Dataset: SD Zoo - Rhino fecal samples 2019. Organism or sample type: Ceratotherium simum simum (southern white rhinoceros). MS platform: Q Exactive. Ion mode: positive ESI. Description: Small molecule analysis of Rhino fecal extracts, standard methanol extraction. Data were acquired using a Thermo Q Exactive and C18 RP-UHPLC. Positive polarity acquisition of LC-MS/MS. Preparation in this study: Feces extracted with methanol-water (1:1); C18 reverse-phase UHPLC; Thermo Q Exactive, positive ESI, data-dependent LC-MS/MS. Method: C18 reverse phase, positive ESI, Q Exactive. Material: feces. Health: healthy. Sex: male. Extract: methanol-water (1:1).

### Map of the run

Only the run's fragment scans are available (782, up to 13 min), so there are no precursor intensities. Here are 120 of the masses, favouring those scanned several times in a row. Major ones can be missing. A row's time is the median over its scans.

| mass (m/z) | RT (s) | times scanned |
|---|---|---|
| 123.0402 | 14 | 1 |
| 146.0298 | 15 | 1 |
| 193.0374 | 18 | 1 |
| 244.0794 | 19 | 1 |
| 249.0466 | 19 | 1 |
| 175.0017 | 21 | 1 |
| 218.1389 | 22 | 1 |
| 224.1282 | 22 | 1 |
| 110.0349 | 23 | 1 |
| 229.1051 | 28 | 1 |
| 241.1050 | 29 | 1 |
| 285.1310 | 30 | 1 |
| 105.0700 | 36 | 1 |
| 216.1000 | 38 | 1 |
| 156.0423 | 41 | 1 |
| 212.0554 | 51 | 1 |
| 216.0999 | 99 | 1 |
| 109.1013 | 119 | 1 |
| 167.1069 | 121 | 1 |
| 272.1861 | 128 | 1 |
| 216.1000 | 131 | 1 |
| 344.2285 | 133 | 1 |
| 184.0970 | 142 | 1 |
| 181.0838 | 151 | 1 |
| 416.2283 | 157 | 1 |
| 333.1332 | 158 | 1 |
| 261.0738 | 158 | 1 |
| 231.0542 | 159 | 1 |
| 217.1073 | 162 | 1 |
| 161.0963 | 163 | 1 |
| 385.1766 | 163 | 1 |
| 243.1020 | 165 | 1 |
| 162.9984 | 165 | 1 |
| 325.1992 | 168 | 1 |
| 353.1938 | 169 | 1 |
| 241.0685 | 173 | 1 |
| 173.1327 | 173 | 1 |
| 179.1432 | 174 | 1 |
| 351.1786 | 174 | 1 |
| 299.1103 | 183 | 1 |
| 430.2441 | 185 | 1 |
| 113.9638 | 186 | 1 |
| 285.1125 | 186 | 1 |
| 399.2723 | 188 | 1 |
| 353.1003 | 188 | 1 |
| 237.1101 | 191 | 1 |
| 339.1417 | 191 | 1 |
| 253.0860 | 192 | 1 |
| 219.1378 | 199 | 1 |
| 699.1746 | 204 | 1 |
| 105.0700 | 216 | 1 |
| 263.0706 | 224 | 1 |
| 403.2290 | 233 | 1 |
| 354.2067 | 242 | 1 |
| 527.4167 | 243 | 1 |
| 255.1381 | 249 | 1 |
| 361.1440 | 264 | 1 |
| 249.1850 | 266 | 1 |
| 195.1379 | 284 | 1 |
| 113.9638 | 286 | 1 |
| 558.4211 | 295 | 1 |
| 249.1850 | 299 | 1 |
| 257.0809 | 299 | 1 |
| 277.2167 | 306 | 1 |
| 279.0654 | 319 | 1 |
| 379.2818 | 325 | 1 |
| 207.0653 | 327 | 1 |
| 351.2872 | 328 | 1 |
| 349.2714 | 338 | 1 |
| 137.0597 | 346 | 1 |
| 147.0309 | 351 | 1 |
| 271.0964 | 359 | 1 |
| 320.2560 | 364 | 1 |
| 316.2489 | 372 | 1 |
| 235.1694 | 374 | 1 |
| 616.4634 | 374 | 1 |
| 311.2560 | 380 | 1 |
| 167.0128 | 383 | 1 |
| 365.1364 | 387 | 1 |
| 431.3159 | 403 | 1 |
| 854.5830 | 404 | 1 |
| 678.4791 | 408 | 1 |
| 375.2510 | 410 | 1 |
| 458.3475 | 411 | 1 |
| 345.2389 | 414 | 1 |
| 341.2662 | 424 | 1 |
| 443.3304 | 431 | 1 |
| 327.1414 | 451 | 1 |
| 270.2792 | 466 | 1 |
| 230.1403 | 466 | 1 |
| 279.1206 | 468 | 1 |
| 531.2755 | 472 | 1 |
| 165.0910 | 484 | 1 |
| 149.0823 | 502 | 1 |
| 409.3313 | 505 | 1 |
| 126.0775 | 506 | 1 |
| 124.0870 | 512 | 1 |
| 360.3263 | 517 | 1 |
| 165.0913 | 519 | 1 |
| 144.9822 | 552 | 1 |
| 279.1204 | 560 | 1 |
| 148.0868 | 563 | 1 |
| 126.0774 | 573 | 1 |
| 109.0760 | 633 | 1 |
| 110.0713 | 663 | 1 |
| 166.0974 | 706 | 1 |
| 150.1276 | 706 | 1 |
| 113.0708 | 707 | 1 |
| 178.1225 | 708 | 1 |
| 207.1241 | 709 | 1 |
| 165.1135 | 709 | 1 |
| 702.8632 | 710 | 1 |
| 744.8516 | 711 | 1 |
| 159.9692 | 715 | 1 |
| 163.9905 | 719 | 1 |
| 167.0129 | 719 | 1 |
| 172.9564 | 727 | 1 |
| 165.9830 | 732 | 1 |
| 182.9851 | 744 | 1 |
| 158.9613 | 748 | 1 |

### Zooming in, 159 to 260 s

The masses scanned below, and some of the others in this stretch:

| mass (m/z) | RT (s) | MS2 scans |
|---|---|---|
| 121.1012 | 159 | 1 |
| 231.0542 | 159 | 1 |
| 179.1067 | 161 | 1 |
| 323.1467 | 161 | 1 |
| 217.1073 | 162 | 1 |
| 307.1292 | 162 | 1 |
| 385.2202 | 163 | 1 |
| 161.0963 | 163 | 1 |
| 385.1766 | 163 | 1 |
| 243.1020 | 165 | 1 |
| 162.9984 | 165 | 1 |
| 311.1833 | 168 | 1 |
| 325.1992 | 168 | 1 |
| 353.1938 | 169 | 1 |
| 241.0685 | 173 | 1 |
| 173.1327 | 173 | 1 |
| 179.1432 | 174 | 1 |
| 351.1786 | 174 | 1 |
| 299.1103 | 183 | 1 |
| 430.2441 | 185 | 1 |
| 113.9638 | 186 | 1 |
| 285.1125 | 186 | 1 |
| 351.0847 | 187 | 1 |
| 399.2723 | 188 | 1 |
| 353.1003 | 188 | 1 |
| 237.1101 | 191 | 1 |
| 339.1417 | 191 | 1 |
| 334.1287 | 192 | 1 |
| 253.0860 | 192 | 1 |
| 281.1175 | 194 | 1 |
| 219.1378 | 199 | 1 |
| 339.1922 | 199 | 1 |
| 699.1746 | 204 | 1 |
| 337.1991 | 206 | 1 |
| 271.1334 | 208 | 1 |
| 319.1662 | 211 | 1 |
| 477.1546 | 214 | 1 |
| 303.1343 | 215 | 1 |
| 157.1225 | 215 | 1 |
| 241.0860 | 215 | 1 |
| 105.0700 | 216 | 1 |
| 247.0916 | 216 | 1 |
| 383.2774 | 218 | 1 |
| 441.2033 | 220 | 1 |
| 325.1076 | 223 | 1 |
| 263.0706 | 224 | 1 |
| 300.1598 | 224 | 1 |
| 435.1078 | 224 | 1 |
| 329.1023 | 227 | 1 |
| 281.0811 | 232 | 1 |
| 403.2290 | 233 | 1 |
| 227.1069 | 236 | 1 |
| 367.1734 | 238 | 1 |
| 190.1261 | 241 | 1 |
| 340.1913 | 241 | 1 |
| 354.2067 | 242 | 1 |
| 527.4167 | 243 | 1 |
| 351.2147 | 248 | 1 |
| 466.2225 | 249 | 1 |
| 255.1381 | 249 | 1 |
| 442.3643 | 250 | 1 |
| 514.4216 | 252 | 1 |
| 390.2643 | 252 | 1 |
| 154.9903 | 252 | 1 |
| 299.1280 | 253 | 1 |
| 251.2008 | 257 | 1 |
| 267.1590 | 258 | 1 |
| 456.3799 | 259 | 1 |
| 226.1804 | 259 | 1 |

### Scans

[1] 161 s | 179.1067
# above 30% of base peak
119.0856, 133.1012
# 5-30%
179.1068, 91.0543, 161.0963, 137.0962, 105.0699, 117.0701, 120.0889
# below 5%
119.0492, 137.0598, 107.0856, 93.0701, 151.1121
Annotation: Peaks explained: 161.0963 C11H13O+, 133.1012 C10H13+, 119.0856 C9H11+, 91.0543 C7H7+. Level 3: related to the [M+H-H2O]+ ion of 3-hydroxy-4,6-nonadienoic acid, CCC=CC=CC(O)CC(=O)O, with +C2H2 (+26.0157 Da). 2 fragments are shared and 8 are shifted. Ion formula C11H15O2+. Suggests C2H2 more (two carbons and a double bond). The scaffold is a hypothesis.

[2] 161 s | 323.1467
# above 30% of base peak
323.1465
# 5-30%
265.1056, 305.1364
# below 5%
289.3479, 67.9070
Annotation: Assigned product ions: 305.1364 C15H22NaO5+, 265.1056 C12H18NaO5+. Composition C15H24NaO6+; not identified further. (p = 0.94)

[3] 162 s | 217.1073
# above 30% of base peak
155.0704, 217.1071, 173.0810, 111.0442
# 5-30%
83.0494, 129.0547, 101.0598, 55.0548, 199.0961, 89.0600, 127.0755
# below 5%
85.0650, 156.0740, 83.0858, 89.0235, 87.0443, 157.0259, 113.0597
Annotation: Fragments: 173.0810 C8H13O4+, 155.0704 C8H11O3+, 111.0442 C6H7O2+. Composition C10H17O5+; not identified further. (p = 0.99)

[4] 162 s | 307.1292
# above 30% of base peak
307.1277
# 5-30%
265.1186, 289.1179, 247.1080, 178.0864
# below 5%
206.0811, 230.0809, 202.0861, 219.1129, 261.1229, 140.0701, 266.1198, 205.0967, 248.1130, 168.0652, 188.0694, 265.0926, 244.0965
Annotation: Assigned product ions: 289.1179 C15H17N2O4+, 265.1186 C13H17N2O4+, 247.1080 C13H15N2O3+, 230.0809 C13H12NO3+, 206.0811 C11H12NO3+, 178.0864 C10H12NO2+. Likely formula C15H18N2O5 ([M+H]+, ion C15H19N2O5+). (p = 0.88)

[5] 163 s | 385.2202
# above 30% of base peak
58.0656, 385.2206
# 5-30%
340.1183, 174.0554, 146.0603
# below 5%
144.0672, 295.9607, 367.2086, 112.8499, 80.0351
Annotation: By mass alone: 58.0656 C3H8N+.

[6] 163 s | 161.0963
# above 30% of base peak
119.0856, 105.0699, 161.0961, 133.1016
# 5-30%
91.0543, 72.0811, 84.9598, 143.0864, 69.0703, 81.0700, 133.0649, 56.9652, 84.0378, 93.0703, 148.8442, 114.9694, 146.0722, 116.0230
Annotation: Peaks explained: 143.0864 C11H11+, 133.1016 C10H13+, 119.0856 C9H11+, 105.0699 C8H9+, 91.0543 C7H7+, 69.0703 C5H9+. Composition C11H13O+; not identified further. (p = 1.00)

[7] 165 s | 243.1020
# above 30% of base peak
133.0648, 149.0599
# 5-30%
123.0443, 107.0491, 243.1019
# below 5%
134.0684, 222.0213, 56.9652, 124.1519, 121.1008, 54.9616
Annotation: Assigned product ions: 149.0599 C9H9O2+, 133.0648 C9H9O+. Composition C15H15O3+; not identified further. (p = 1.00) Likely class: Isoflavonoids.

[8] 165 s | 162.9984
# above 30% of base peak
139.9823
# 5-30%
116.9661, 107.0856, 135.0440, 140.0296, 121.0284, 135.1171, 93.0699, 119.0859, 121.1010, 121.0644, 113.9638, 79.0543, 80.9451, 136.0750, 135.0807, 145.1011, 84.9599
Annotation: Reads as inorganic or metal-containing ion. This scan alone may not settle the call. (p = 0.78)

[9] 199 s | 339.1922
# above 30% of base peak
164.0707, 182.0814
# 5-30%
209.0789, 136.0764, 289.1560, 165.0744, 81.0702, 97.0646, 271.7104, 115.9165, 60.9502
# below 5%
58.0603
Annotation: Ion formula probably C17H27N2O5+. Another ion of the same compound would help confirm this. (p = 0.75)

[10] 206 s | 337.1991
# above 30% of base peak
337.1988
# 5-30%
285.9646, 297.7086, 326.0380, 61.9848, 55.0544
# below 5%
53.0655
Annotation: Ion formula probably C17H30NaO5+. Another ion of the same compound would help confirm this.

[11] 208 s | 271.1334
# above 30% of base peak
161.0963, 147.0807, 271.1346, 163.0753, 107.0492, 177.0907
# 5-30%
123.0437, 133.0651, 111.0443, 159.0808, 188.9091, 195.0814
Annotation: Assigned ions: 163.0753 C10H11O2+, 161.0963 C11H13O+, 147.0807 C10H11O+, 107.0492 C7H7O+. Likely formula C17H18O3 ([M+H]+, ion C17H19O3+). (p = 0.82)

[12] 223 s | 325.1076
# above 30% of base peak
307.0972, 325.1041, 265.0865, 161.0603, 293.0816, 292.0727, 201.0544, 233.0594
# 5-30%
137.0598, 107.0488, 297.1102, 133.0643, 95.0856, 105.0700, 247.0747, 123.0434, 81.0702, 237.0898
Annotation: Fragment formulas: 307.0972 C19H15O4+, 293.0816 C18H13O4+, 265.0865 C17H13O3+, 233.0594 C16H9O2+, 201.0544 C12H9O3+, 161.0603 C10H9O2+. Composition C19H17O5+; not identified further. (p = 1.00)

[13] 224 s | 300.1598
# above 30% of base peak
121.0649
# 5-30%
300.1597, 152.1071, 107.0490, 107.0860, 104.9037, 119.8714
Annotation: Assigned product ions: 152.1071 C9H14NO+, 121.0649 C8H9O+, 107.0860 C8H11+, 107.0490 C7H7O+. Likely formula C18H21NO3 ([M+H]+, ion C18H22NO3+). (p = 0.86)

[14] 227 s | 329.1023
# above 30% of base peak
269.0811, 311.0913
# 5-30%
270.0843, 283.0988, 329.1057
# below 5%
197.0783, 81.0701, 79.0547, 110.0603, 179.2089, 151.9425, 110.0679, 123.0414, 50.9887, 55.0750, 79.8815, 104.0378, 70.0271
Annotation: Losses from the precursor: H2O to 311.0913, C2H4O2 to 269.0811. Ranked ion formulas (unconfirmed): C18H17O6+ 0.97. Top candidate: [M+H]+ of C18H16O6. Under C18H17O6+: peaks explained: 311.0913 C18H15O5+, 269.0811 C16H13O4+, 81.0701 C6H9+.

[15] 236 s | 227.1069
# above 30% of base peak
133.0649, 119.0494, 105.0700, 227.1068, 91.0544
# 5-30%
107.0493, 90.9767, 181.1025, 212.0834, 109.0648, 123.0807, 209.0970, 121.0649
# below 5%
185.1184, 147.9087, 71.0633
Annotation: Fragment formulas: 133.0649 C9H9O+, 119.0494 C8H7O+. Composition C15H15O2+; not identified further. (p = 1.00) Likely class: Stilbenes.

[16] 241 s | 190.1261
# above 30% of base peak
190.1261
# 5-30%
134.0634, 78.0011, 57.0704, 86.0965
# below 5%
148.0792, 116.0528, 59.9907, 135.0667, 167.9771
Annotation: Likely formula C9H19NOS ([M+H]+, ion C9H20NOS+). (p = 0.87)

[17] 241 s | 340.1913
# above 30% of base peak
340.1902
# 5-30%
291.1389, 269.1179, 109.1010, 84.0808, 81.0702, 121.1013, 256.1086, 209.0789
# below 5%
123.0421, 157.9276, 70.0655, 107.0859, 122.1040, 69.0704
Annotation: Fragments: 291.1389 C20H19O2+, 269.1179 C17H17O3+, 109.1010 C8H13+, 84.0808 C5H10N+. The ion is best explained as C21H26NO3+.

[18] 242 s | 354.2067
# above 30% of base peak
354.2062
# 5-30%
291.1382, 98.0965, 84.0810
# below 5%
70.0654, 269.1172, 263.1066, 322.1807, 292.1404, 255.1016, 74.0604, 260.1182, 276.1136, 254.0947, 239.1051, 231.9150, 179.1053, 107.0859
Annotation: Fragments: 291.1382 C20H19O2+, 98.0965 C6H12N+. Composition C22H28NO3+; not identified further. (p = 0.96)

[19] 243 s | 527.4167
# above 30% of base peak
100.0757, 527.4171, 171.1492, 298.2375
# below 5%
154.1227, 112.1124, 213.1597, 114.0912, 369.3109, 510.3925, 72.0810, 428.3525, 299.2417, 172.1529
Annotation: Peaks explained: 171.1492 C9H19N2O+, 100.0757 C5H10NO+. Formula only (level 4): C28H54N4O5, [M+H]+.

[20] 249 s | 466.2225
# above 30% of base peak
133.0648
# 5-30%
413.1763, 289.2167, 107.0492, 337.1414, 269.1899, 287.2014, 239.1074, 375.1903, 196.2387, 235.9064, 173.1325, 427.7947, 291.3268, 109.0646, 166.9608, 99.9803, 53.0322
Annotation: Fragment formulas: 413.1763 C27H25O4+, 287.2014 C19H27O2+, 269.1899 C19H25O+, 239.1074 C16H15O2+, 133.0648 C9H9O+, 107.0492 C7H7O+. Likely formula C27H28O6 ([M+NH4]+, ion C27H32NO6+). (p = 0.92)

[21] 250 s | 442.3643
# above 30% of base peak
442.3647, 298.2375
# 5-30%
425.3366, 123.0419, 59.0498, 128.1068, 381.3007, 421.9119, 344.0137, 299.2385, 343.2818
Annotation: Likely formula C24H47N3O4 ([M+H]+, ion C24H48N3O4+). This scan alone may not settle the call. (p = 0.80)

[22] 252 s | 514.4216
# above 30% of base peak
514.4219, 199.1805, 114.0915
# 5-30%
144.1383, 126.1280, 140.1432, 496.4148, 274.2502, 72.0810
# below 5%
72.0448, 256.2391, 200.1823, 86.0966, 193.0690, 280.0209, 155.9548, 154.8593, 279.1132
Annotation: Likely formula C28H55N3O5 ([M+H]+, ion C28H56N3O5+). (p = 0.70)

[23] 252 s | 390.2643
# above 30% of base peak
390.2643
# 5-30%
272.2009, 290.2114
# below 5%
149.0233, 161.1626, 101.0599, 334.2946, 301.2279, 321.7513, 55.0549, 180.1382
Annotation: Composition C23H36NO4+; not identified further. This scan alone may not settle the call. (p = 0.95)

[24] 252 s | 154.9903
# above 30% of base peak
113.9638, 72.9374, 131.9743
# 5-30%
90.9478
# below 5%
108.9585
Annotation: Reads as inorganic or metal-containing ion. (p = 0.80)

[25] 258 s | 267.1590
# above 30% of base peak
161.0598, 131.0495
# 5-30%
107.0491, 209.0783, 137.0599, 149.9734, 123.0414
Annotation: Peaks explained: 137.0599 C8H9O2+, 131.0495 C9H7O+, 107.0491 C7H7O+. Ion formula probably C15H23O4+.

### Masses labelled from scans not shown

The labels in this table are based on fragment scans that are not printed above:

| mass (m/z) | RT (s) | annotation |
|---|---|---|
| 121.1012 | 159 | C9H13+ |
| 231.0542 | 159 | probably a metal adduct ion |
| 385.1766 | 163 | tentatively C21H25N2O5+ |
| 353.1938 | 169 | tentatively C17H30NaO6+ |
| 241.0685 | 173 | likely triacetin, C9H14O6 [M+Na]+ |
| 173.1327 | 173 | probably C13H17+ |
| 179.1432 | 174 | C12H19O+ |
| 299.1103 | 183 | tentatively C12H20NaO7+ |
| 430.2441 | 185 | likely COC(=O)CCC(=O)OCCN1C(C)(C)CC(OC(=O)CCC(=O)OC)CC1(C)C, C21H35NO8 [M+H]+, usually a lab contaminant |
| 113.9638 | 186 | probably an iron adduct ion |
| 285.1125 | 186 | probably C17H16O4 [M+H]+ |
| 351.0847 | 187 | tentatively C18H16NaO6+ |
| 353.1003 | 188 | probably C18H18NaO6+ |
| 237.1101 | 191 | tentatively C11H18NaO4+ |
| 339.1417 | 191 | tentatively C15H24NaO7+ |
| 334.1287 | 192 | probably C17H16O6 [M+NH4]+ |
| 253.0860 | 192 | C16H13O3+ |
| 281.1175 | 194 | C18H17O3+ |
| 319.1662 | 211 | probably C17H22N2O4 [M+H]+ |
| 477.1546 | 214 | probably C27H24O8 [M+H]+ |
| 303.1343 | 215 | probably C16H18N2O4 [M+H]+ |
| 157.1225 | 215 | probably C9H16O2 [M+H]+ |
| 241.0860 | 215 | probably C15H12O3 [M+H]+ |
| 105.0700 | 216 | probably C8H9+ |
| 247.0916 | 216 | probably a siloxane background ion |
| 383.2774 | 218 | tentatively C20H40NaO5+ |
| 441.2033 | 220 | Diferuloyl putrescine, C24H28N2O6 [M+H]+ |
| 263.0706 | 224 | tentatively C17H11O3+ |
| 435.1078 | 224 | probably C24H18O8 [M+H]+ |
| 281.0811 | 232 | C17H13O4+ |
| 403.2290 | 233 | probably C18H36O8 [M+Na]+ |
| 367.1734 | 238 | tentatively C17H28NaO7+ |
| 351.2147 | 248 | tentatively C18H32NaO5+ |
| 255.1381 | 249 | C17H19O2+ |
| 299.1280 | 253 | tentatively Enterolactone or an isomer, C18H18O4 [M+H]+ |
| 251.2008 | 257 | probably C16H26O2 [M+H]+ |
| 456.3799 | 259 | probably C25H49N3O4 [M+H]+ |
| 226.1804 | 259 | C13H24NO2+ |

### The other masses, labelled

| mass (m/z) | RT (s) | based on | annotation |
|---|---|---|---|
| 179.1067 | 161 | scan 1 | C11H15O2+ |
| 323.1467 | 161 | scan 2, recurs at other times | C15H24NaO6+ (perhaps background, or a peak's tail) |
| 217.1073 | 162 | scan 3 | C10H17O5+ |
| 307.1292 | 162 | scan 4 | probably C15H18N2O5 [M+H]+ |
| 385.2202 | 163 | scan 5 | unassigned |
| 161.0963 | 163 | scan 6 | C11H13O+ |
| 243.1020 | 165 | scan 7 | C15H15O3+ |
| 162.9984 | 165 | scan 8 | probably an inorganic or metal-containing ion |
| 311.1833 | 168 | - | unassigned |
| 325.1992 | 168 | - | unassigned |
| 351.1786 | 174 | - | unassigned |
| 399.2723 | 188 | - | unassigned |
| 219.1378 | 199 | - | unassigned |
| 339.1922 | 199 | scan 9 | tentatively C17H27N2O5+ |
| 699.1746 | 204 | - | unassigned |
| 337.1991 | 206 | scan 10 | tentatively C17H30NaO5+ |
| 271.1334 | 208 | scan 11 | probably C17H18O3 [M+H]+ |
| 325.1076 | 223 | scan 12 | C19H17O5+ |
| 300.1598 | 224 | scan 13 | probably C18H21NO3 [M+H]+ |
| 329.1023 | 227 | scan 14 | unassigned |
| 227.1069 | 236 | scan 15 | C15H15O2+ |
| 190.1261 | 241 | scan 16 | probably C9H19NOS [M+H]+ |
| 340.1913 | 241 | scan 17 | C21H26NO3+ |
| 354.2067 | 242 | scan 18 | C22H28NO3+ |
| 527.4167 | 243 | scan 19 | probably C28H54N4O5 [M+H]+ |
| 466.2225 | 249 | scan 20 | probably C27H28O6 [M+NH4]+ |
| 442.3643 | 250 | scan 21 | probably C24H47N3O4 [M+H]+ |
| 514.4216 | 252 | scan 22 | probably C28H55N3O5 [M+H]+ |
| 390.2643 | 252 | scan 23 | probably C23H36NO4+ |
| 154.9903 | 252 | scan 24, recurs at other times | probably an inorganic or metal-containing ion (perhaps background, or a peak's tail) |
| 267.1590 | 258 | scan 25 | tentatively C15H23O4+ |